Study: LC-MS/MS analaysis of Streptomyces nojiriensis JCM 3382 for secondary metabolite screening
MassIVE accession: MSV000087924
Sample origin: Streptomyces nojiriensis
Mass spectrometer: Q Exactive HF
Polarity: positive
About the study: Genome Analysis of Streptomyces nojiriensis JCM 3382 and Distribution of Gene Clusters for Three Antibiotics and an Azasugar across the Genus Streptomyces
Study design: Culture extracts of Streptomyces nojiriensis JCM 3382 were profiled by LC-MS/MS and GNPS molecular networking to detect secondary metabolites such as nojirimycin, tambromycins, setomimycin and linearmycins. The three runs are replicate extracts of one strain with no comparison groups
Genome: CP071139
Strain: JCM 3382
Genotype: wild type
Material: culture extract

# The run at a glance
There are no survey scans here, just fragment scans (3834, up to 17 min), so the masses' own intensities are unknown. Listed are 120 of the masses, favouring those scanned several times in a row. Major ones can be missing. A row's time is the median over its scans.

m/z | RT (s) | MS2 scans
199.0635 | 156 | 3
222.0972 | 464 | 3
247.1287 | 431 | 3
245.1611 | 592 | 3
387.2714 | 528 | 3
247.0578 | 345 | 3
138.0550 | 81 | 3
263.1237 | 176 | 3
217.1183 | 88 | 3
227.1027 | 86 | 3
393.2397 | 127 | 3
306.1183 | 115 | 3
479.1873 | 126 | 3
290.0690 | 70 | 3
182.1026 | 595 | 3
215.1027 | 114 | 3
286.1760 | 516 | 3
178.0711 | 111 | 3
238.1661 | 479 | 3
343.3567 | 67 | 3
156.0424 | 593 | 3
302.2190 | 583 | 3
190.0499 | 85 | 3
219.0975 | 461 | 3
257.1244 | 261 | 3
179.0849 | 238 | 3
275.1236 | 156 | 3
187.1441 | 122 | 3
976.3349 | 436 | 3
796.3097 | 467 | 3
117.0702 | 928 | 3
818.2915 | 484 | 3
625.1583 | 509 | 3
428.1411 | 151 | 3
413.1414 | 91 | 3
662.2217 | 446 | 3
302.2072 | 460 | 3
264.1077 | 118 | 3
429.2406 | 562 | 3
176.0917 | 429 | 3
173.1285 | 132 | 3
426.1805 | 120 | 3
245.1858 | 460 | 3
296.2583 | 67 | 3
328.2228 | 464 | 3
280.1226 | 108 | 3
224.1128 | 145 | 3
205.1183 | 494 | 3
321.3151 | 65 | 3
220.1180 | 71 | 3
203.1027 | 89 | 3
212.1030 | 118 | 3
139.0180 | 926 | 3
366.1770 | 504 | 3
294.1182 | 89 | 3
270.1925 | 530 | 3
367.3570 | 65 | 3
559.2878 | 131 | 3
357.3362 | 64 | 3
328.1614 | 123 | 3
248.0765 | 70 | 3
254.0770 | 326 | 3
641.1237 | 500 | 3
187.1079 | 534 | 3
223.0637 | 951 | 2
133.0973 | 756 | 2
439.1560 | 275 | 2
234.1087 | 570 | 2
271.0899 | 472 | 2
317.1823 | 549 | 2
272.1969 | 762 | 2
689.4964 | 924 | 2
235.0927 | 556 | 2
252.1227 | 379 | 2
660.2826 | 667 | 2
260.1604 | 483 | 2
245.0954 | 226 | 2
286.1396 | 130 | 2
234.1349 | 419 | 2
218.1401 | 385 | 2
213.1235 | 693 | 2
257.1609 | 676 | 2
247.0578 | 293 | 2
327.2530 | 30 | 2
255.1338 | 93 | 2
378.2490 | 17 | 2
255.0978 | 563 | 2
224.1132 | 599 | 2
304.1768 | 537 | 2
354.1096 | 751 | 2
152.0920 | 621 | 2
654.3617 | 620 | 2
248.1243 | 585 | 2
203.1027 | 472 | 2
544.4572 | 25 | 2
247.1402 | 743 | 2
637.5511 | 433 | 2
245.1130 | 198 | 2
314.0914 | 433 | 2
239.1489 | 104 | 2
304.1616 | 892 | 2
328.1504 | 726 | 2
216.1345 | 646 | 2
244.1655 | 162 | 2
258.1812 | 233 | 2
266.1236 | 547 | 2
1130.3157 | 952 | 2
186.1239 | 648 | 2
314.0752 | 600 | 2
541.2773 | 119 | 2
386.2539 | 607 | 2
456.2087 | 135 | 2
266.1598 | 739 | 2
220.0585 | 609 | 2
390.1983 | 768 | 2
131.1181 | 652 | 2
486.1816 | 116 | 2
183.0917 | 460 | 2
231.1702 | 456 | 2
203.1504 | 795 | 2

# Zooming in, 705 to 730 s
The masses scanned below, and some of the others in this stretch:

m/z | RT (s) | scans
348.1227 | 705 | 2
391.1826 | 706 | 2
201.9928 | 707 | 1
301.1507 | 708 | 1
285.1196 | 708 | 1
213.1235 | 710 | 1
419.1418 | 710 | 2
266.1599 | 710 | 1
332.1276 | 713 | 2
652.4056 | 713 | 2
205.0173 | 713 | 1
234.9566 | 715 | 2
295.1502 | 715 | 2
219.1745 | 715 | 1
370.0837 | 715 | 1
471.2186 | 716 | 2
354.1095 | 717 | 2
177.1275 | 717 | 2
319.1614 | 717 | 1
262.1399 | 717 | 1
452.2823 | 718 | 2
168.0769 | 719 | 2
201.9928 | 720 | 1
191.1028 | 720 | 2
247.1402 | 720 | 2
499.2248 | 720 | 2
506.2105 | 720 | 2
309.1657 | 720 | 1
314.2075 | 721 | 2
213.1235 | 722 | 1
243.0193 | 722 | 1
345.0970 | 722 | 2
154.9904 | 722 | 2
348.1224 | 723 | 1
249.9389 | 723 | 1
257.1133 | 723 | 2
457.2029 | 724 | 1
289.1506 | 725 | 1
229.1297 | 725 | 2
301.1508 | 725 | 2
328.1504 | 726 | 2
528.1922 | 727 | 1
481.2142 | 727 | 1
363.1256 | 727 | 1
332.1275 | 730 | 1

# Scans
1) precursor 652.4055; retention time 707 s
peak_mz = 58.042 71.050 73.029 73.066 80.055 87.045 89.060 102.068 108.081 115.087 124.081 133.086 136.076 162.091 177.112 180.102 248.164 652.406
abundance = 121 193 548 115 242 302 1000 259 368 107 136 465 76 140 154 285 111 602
Fragments with one fitting formula: 162.091 C10H12NO+, 136.076 C8H10NO+, 133.086 C6H13O3+, 115.087 C5H11N2O+, 108.081 C7H10N+, 89.060 C4H9O2+, 87.045 C4H7O2+. Commonly read as 133.086 (polyethylene glycol unit), 89.060 (polyethylene glycol unit), though other structures fit.

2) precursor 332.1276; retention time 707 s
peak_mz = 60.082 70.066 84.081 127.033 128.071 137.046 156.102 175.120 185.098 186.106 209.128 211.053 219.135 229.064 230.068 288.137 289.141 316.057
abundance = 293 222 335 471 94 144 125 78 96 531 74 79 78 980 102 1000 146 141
Ion formula probably C13H22N3O5S+.
Fragment ions: 60.082 = C3H10N+; 70.066 = C4H8N+; 84.081 = C5H10N+; 127.033 = C5H7N2S+; 128.071 = C6H10NO2+; 137.046 = C4H9O5+ loss of C9H13N3S; 156.102 = C8H14NO2+ loss of C5H8N2O3S; 186.106 = C8H16N3S+ loss of C5H6O5; 211.053 = C9H11N2O2S+ loss of C4H11NO3; 219.135 = C9H19N2O4+ loss of C4H3NOS; 229.064 = C9H13N2O3S+ loss of C4H9NO2; 288.137 = C12H22N3O3S+ loss of CO2

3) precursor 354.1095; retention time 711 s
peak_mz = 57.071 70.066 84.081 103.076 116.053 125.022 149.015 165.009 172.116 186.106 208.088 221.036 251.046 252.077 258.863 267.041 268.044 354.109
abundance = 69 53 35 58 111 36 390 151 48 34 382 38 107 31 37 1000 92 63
Ion formula probably C13H21N3NaO5S+. Another ion of the same compound would help confirm this.
Fragment ions: 57.071 = C4H9+; 70.066 = C4H8N+; 103.076 = C5H11O2+; 116.053 = C5H10NS+; 149.015 = C5H6N2NaS+; 165.009 = C5H6N2NaOS+ loss of C8H15NO4; 172.116 = C9H18NS+ loss of C4H3N2NaO5; 208.088 = C8H15N3NaS+ loss of C5H6O5; 251.046 = C9H12N2NaO3S+ loss of C4H9NO2; 267.041 = C9H12N2NaO4S+ loss of C4H9NO; 354.109 = C13H21N3NaO5S+ (precursor)

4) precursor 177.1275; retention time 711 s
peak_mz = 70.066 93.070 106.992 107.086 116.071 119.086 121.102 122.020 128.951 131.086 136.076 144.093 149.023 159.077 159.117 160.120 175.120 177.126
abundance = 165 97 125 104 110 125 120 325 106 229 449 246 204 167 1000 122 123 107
Precursor loses H2O to 159.117, C2H6O to 131.086. Fragments with one fitting formula: 159.117 C12H15+, 131.086 C10H11+, 121.102 C9H13+, 119.086 C9H11+, 107.086 C8H11+, 93.070 C7H9+.

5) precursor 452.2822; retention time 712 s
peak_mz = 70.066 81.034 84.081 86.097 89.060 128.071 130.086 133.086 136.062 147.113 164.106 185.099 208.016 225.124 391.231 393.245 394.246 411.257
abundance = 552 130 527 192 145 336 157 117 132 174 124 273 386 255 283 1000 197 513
Fragments with one fitting formula: 147.113 C6H15N2O2+, 136.062 C5H6N5+, 133.086 C6H13O3+, 130.086 C6H12NO2+, 128.071 C6H10NO2+, 89.060 C4H9O2+, 86.097 C5H12N+, 81.034 C5H5O+. Commonly read as 86.097 (leucine or isoleucine immonium), though other structures fit.

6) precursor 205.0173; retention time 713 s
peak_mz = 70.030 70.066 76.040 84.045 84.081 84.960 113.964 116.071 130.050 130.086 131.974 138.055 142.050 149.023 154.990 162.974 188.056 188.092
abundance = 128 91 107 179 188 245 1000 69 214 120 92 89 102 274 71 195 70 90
Unassigned.

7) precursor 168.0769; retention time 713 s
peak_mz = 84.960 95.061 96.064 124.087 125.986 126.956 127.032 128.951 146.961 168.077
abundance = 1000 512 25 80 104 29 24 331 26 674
Ion formula probably C7H10N3O2+. The call may need more than this one scan. Some main peaks are unassigned, so the spectrum may be mixed.

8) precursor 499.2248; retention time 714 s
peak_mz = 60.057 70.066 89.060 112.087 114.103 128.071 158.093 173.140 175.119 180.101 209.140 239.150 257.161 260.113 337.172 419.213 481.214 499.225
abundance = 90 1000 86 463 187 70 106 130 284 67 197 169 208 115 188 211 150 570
Ion formula probably C18H35N4O12+.
Ranked candidates for C18H34N4O12 [M+H]+: NC(N)=NCCCC(NCC1(O)OCC(O)C(OC2OC(CO)C(O)C(O)C2O)C1O)C(=O)O (0.08); N2-Maltulosylarginine, N=C(N)NCCCC(NCC1(O)OCC(OC2OC(CO)C(O)C(O)C2O)C(O)C1O)C(=O)O (0.04); none of these (0.88)
Fragment ions: 70.066 = C4H8N+; 89.060 = C4H9O2+; 112.087 = C5H10N3+; 114.103 = C5H12N3+; 128.071 = C6H10NO2+; 158.093 = C6H12N3O2+; 173.140 = C7H17N4O+; 175.119 = C6H15N4O2+; 257.161 = C11H21N4O3+; 260.113 = C11H18NO6+; 337.172 = C12H25N4O7+ loss of C6H10O5; 481.214 = C18H33N4O11+ loss of H2O; 499.225 = C18H35N4O12+ (precursor)

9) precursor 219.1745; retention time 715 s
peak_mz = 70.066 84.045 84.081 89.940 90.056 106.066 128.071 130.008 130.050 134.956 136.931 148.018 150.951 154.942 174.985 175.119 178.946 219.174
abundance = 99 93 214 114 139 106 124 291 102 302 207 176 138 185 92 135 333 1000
No annotation.

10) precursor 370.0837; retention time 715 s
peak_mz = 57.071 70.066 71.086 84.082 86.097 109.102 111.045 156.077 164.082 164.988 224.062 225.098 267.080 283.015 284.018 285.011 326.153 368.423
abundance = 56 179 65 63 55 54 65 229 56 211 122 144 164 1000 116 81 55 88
Ion formula probably C13H21KN3O5S+. Another ion of the same compound would help confirm this.
Fragment ions: 57.071 = C4H9+; 70.066 = C4H8N+; 71.086 = C5H11+; 84.082 = C5H10N+; 86.097 = C5H12N+; 109.102 = C8H13+; 111.045 = C6H7O2+; 156.077 = C6H10N3O2+; 164.082 = C8H10N3O+; 164.988 = C5H6KN2S+; 224.062 = C8H15KN3S+ loss of C5H6O5; 267.080 = C12H15N2O3S+; 283.015 = C9H12KN2O4S+ loss of C4H9NO; 285.011 = C12H10KN2O2S+

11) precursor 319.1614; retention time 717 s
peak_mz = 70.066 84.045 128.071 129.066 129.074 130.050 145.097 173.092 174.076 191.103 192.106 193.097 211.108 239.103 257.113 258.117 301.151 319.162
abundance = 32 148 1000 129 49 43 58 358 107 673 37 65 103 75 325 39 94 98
C12H23N4O6+; most likely C12H22N4O6 as [M+H]+. No structure assigned. Likely class: Carboxylic acids and derivatives.
Ranked candidates for C12H22N4O6 [M+H]+: NC(=O)C(N)CCC(=O)NC(CCCC(N)C(=O)O)C(=O)O (0.56); glutamyl-meso-diaminopimelic acid, NC(=O)CCC(N)C(=O)NC(CCCC(N)C(=O)O)C(=O)O (0.07); none of these (0.37)
Fragment ions: 84.045 = C4H6NO+; 128.071 = C6H10NO2+ loss of C6H13N3O4; 129.066 = C5H9N2O2+ loss of C7H14N2O4; 130.050 = C5H8NO3+ loss of C7H15N3O3; 145.097 = C6H13N2O2+ loss of C6H10N2O4; 173.092 = C7H13N2O3+ loss of C5H10N2O3; 174.076 = C7H12NO4+ loss of C5H11N3O2; 191.103 = C7H15N2O4+ loss of C5H8N2O2; 193.097 = C10H13N2O2+; 211.108 = C10H15N2O3+ loss of C2H8N2O3; 239.103 = C11H15N2O4+; 257.113 = C11H17N2O5+ loss of CH6N2O; 301.151 = C12H21N4O5+ loss of H2O; 319.162 = C12H23N4O6+ (precursor)

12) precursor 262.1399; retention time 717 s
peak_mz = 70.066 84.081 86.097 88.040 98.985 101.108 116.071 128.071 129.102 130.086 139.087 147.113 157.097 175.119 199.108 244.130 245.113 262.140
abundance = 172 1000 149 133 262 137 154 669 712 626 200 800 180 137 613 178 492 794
C10H20N3O5+; most likely C10H19N3O5 as [M+H]+. No structure assigned. Likely class: Carboxylic acids and derivatives.
Fragment ions: 70.066 = C4H8N+ loss of C6H12N2O5; 84.081 = C5H10N+ loss of C5H10N2O5; 86.097 = C5H12N+ loss of C5H8N2O5; 88.040 = C3H6NO2+ loss of C7H14N2O3; 101.108 = C5H13N2+ loss of C5H7NO5; 116.071 = C5H10NO2+ loss of C5H10N2O3; 128.071 = C6H10NO2+ loss of C4H10N2O3; 129.102 = C6H13N2O+ loss of C4H7NO4; 130.086 = C6H12NO2+ loss of C4H8N2O3; 139.087 = C7H11N2O+ loss of C3H9NO4; 147.113 = C6H15N2O2+ loss of C4H5NO3; 157.097 = C7H13N2O2+ loss of C3H7NO3; 199.108 = C9H15N2O3+ loss of CH5NO2; 244.130 = C10H18N3O4+ loss of H2O; 262.140 = C10H20N3O5+ (precursor)

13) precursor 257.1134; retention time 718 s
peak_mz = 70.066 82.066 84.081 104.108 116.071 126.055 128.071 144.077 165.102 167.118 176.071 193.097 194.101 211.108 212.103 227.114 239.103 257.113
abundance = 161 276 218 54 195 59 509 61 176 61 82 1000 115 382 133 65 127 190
Ion formula C11H17N2O5+; adduct and structure open. Likely class: Carboxylic acids and derivatives.
Fragment ions: 70.066 = C4H8N+ loss of C7H9NO5; 82.066 = C5H8N+ loss of C6H9NO5; 84.081 = C5H10N+ loss of C6H7NO5; 104.108 = C5H14NO+ loss of C6H3NO4; 116.071 = C5H10NO2+ loss of C6H7NO3; 126.055 = C6H8NO2+ loss of C5H9NO3; 128.071 = C6H10NO2+ loss of C5H7NO3; 165.102 = C9H13N2O+ loss of C2H4O4; 167.118 = C9H15N2O+ loss of C2H2O4; 176.071 = C10H10NO2+; 193.097 = C10H13N2O2+ loss of CH2O2 + H2O; 211.108 = C10H15N2O3+ loss of CH2O2; 239.103 = C11H15N2O4+ loss of H2O; 257.113 = C11H17N2O5+ (precursor)

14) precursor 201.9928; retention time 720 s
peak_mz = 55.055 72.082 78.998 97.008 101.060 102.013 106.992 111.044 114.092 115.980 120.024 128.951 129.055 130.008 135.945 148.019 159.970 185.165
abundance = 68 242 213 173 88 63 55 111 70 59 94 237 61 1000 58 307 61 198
Not annotated.

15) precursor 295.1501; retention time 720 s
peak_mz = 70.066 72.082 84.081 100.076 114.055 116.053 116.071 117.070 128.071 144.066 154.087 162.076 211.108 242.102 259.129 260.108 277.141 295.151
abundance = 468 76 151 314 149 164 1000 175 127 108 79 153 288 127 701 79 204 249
C11H23N2O7+; most likely C11H22N2O7 as [M+H]+. No structure assigned. Likely class: Carboxylic acids and derivatives.
Ranked candidates for C11H22N2O7 [M+H]+: NC(CCCNCC(=O)C(O)C(O)C(O)CO)C(=O)O (in silico) (0.08); NC(CCCNC(C=O)C(O)C(O)C(O)CO)C(=O)O (in silico) (0.03); none of these (0.89)
Fragment ions: 70.066 = C4H8N+; 72.082 = C4H10N+; 84.081 = C5H10N+; 100.076 = C5H10NO+ loss of C6H13NO6; 114.055 = C5H8NO2+ loss of C6H15NO5; 116.071 = C5H10NO2+ loss of C6H13NO5; 117.070 = C9H9+; 128.071 = C6H10NO2+ loss of C5H13NO5; 144.066 = C6H10NO3+ loss of C5H13NO4; 154.087 = C8H12NO2+; 162.076 = C6H12NO4+ loss of C5H11NO3; 211.108 = C10H15N2O3+; 242.102 = C11H16NO5+ loss of 2 H2O + NH3; 259.129 = C11H19N2O5+ loss of 2 H2O; 277.141 = C11H21N2O6+ loss of H2O; 295.151 = C11H23N2O7+ (precursor)

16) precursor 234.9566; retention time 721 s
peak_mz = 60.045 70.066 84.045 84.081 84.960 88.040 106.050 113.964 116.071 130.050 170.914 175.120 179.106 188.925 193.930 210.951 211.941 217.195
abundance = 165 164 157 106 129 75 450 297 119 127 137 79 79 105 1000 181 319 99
Unassigned.

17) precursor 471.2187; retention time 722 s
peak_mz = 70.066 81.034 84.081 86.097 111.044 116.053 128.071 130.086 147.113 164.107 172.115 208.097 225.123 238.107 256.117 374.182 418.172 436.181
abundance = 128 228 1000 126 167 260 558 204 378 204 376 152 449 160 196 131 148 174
C18H35N2O12+; most likely C18H34N2O12 as [M+H]+. No structure assigned.
Fragment ions: 70.066 = C4H8N+; 81.034 = C5H5O+; 84.081 = C5H10N+; 86.097 = C5H12N+; 111.044 = C6H7O2+; 128.071 = C6H10NO2+; 130.086 = C6H12NO2+; 147.113 = C6H15N2O2+; 164.107 = C10H14NO+; 208.097 = C11H14NO3+; 225.123 = C11H17N2O3+; 238.107 = C12H16NO4+; 374.182 = C17H28NO8+; 418.172 = C18H28NO10+ loss of 2 H2O + NH3

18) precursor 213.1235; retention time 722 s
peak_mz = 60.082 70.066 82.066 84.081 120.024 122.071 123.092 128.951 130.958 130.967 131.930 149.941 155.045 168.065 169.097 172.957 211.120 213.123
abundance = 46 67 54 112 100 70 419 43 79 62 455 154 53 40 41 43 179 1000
Ion formula probably C10H17N2O3+. The call may need more than this one scan.

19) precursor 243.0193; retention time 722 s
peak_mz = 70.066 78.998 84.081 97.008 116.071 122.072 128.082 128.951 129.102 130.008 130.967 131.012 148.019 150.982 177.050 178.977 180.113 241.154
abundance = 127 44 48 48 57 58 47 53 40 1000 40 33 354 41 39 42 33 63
Unknown.

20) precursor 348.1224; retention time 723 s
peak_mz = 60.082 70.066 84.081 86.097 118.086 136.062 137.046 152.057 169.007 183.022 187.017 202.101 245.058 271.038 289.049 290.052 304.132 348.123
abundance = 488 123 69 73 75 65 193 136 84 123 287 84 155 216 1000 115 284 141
Precursor loses CO2 to 304.132, C3H9N to 289.049. Fragments with one fitting formula: 137.046 C5H5N4O+, 136.062 C5H6N5+, 118.086 C5H12NO2+, 86.097 C5H12N+, 84.081 C5H10N+.

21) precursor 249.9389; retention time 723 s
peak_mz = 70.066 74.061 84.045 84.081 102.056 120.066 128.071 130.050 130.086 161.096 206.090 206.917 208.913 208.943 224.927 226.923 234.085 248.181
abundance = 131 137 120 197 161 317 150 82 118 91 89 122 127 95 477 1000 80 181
Unassigned.

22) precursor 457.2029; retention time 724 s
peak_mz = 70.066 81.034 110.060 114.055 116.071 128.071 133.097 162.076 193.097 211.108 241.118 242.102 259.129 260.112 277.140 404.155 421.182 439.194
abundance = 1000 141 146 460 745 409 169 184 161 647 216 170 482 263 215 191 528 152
C17H33N2O12+; most likely C17H32N2O12 as [M+H]+. No structure assigned.
Fragment ions: 70.066 = C4H8N+; 81.034 = C5H5O+; 110.060 = C6H8NO+; 114.055 = C5H8NO2+; 116.071 = C5H10NO2+; 128.071 = C6H10NO2+; 133.097 = C5H13N2O2+; 162.076 = C6H12NO4+; 193.097 = C10H13N2O2+; 211.108 = C10H15N2O3+; 241.118 = C11H17N2O4+; 242.102 = C11H16NO5+; 277.140 = C11H21N2O6+ loss of C6H12O6; 421.182 = C17H29N2O10+ loss of 2 H2O; 439.194 = C17H31N2O11+ loss of H2O

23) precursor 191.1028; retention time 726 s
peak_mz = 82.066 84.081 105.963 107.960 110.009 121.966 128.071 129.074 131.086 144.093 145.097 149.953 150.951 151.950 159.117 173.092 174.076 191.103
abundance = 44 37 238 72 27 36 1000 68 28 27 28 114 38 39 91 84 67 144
C7H15N2O4+; most likely C7H14N2O4 as [M+H]+. No structure assigned.
Ranked candidates for C7H14N2O4 [M+H]+: 2,6-diaminopimelic acid, NC(CCCC(N)C(=O)O)C(=O)O (0.28); none of these (0.72)
Fragment ions: 82.066 = C5H8N+ loss of C2H7NO4; 128.071 = C6H10NO2+ loss of CH5NO2; 173.092 = C7H13N2O3+ loss of H2O; 174.076 = C7H12NO4+ loss of NH3; 191.103 = C7H15N2O4+ (precursor)

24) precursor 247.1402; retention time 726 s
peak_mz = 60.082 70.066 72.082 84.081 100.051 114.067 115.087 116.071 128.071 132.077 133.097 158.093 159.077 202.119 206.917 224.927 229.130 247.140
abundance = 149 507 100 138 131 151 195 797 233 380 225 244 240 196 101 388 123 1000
C9H19N4O4+; most likely C9H18N4O4 as [M+H]+. No structure assigned. Likely class: Carboxylic acids and derivatives.
Fragment ions: 60.082 = C3H10N+ loss of C6H9N3O4; 70.066 = C4H8N+ loss of C5H11N3O4; 72.082 = C4H10N+ loss of C5H9N3O4; 84.081 = C5H10N+ loss of C4H9N3O4; 100.051 = C3H6N3O+ loss of C6H13NO3; 114.067 = C4H8N3O+ loss of C5H11NO3; 115.087 = C5H11N2O+ loss of C4H8N2O3; 116.071 = C5H10NO2+ loss of C4H9N3O2; 128.071 = C6H10NO2+ loss of C3H9N3O2; 132.077 = C4H10N3O2+ loss of C5H9NO2; 133.097 = C5H13N2O2+ loss of C4H6N2O2; 158.093 = C6H12N3O2+ loss of C3H7NO2; 159.077 = C6H11N2O3+ loss of C3H8N2O; 202.119 = C8H16N3O3+ loss of CH3NO; 229.130 = C9H17N4O3+ loss of H2O; 247.140 = C9H19N4O4+ (precursor)

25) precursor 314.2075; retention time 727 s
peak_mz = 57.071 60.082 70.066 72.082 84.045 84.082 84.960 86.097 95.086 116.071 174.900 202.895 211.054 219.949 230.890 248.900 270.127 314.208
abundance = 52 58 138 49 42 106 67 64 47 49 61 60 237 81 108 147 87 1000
Ion formula probably C15H28N3O4+. The call may need more than this one scan.

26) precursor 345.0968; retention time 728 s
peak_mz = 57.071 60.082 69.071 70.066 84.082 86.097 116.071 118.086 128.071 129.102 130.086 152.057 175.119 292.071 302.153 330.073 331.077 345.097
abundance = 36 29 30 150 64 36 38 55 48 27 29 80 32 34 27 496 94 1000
Fragments with one fitting formula: 129.102 C6H13N2O+, 128.071 C6H10NO2+, 118.086 C5H12NO2+, 116.071 C5H10NO2+, 86.097 C5H12N+.

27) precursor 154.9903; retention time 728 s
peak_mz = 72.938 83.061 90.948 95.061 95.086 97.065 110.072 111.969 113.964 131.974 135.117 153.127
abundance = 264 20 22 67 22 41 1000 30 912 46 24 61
Probably not a sample metabolite as such: iron adduct ion, FeC4H7N2O+.

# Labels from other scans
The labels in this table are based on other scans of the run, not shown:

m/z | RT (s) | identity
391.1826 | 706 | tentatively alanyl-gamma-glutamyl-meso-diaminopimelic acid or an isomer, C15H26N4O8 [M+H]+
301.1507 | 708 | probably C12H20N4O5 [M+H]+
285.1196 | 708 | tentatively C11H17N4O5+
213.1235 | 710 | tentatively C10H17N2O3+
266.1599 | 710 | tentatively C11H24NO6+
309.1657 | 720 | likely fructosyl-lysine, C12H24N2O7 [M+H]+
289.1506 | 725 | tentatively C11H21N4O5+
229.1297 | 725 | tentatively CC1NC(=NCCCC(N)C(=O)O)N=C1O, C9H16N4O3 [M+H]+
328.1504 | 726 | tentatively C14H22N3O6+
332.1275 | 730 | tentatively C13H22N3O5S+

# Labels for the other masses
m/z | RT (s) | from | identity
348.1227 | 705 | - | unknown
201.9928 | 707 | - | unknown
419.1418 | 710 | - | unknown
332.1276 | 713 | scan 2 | tentatively C13H22N3O5S+
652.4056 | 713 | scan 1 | unknown
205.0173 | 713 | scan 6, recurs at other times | unknown (perhaps background, or a peak's tail)
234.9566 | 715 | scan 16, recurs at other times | unknown (perhaps background, or a peak's tail)
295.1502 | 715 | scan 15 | probably C11H22N2O7 [M+H]+
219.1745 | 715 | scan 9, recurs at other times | unknown (perhaps background, or a peak's tail)
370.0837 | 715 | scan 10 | tentatively C13H21KN3O5S+
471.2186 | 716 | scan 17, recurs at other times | probably C18H34N2O12 [M+H]+ (perhaps background, or a peak's tail)
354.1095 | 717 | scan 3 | tentatively C13H21N3NaO5S+
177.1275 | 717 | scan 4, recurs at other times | unknown (perhaps background, or a peak's tail)
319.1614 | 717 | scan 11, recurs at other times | probably C12H22N4O6 [M+H]+ (perhaps background, or a peak's tail)
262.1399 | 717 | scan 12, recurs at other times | probably C10H19N3O5 [M+H]+ (perhaps background, or a peak's tail)
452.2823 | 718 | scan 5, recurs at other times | unknown (perhaps background, or a peak's tail)
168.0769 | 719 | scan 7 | tentatively C7H10N3O2+ (the spectrum may be mixed)
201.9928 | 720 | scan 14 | unknown
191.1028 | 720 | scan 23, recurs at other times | probably C7H14N2O4 [M+H]+ (perhaps background, or a peak's tail)
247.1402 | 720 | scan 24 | probably C9H18N4O4 [M+H]+
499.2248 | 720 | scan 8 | tentatively C18H35N4O12+
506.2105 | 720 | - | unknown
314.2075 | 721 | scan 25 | tentatively C15H28N3O4+
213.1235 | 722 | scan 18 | tentatively C10H17N2O3+
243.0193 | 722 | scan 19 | unknown
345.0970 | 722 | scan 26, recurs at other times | unknown (perhaps background, or a peak's tail)
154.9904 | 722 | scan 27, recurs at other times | probably an iron adduct ion (perhaps background, or a peak's tail)
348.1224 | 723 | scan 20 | unknown
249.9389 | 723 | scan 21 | unknown
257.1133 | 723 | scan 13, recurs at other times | C11H17N2O5+ (perhaps background, or a peak's tail)
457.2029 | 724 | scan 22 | probably C17H32N2O12 [M+H]+
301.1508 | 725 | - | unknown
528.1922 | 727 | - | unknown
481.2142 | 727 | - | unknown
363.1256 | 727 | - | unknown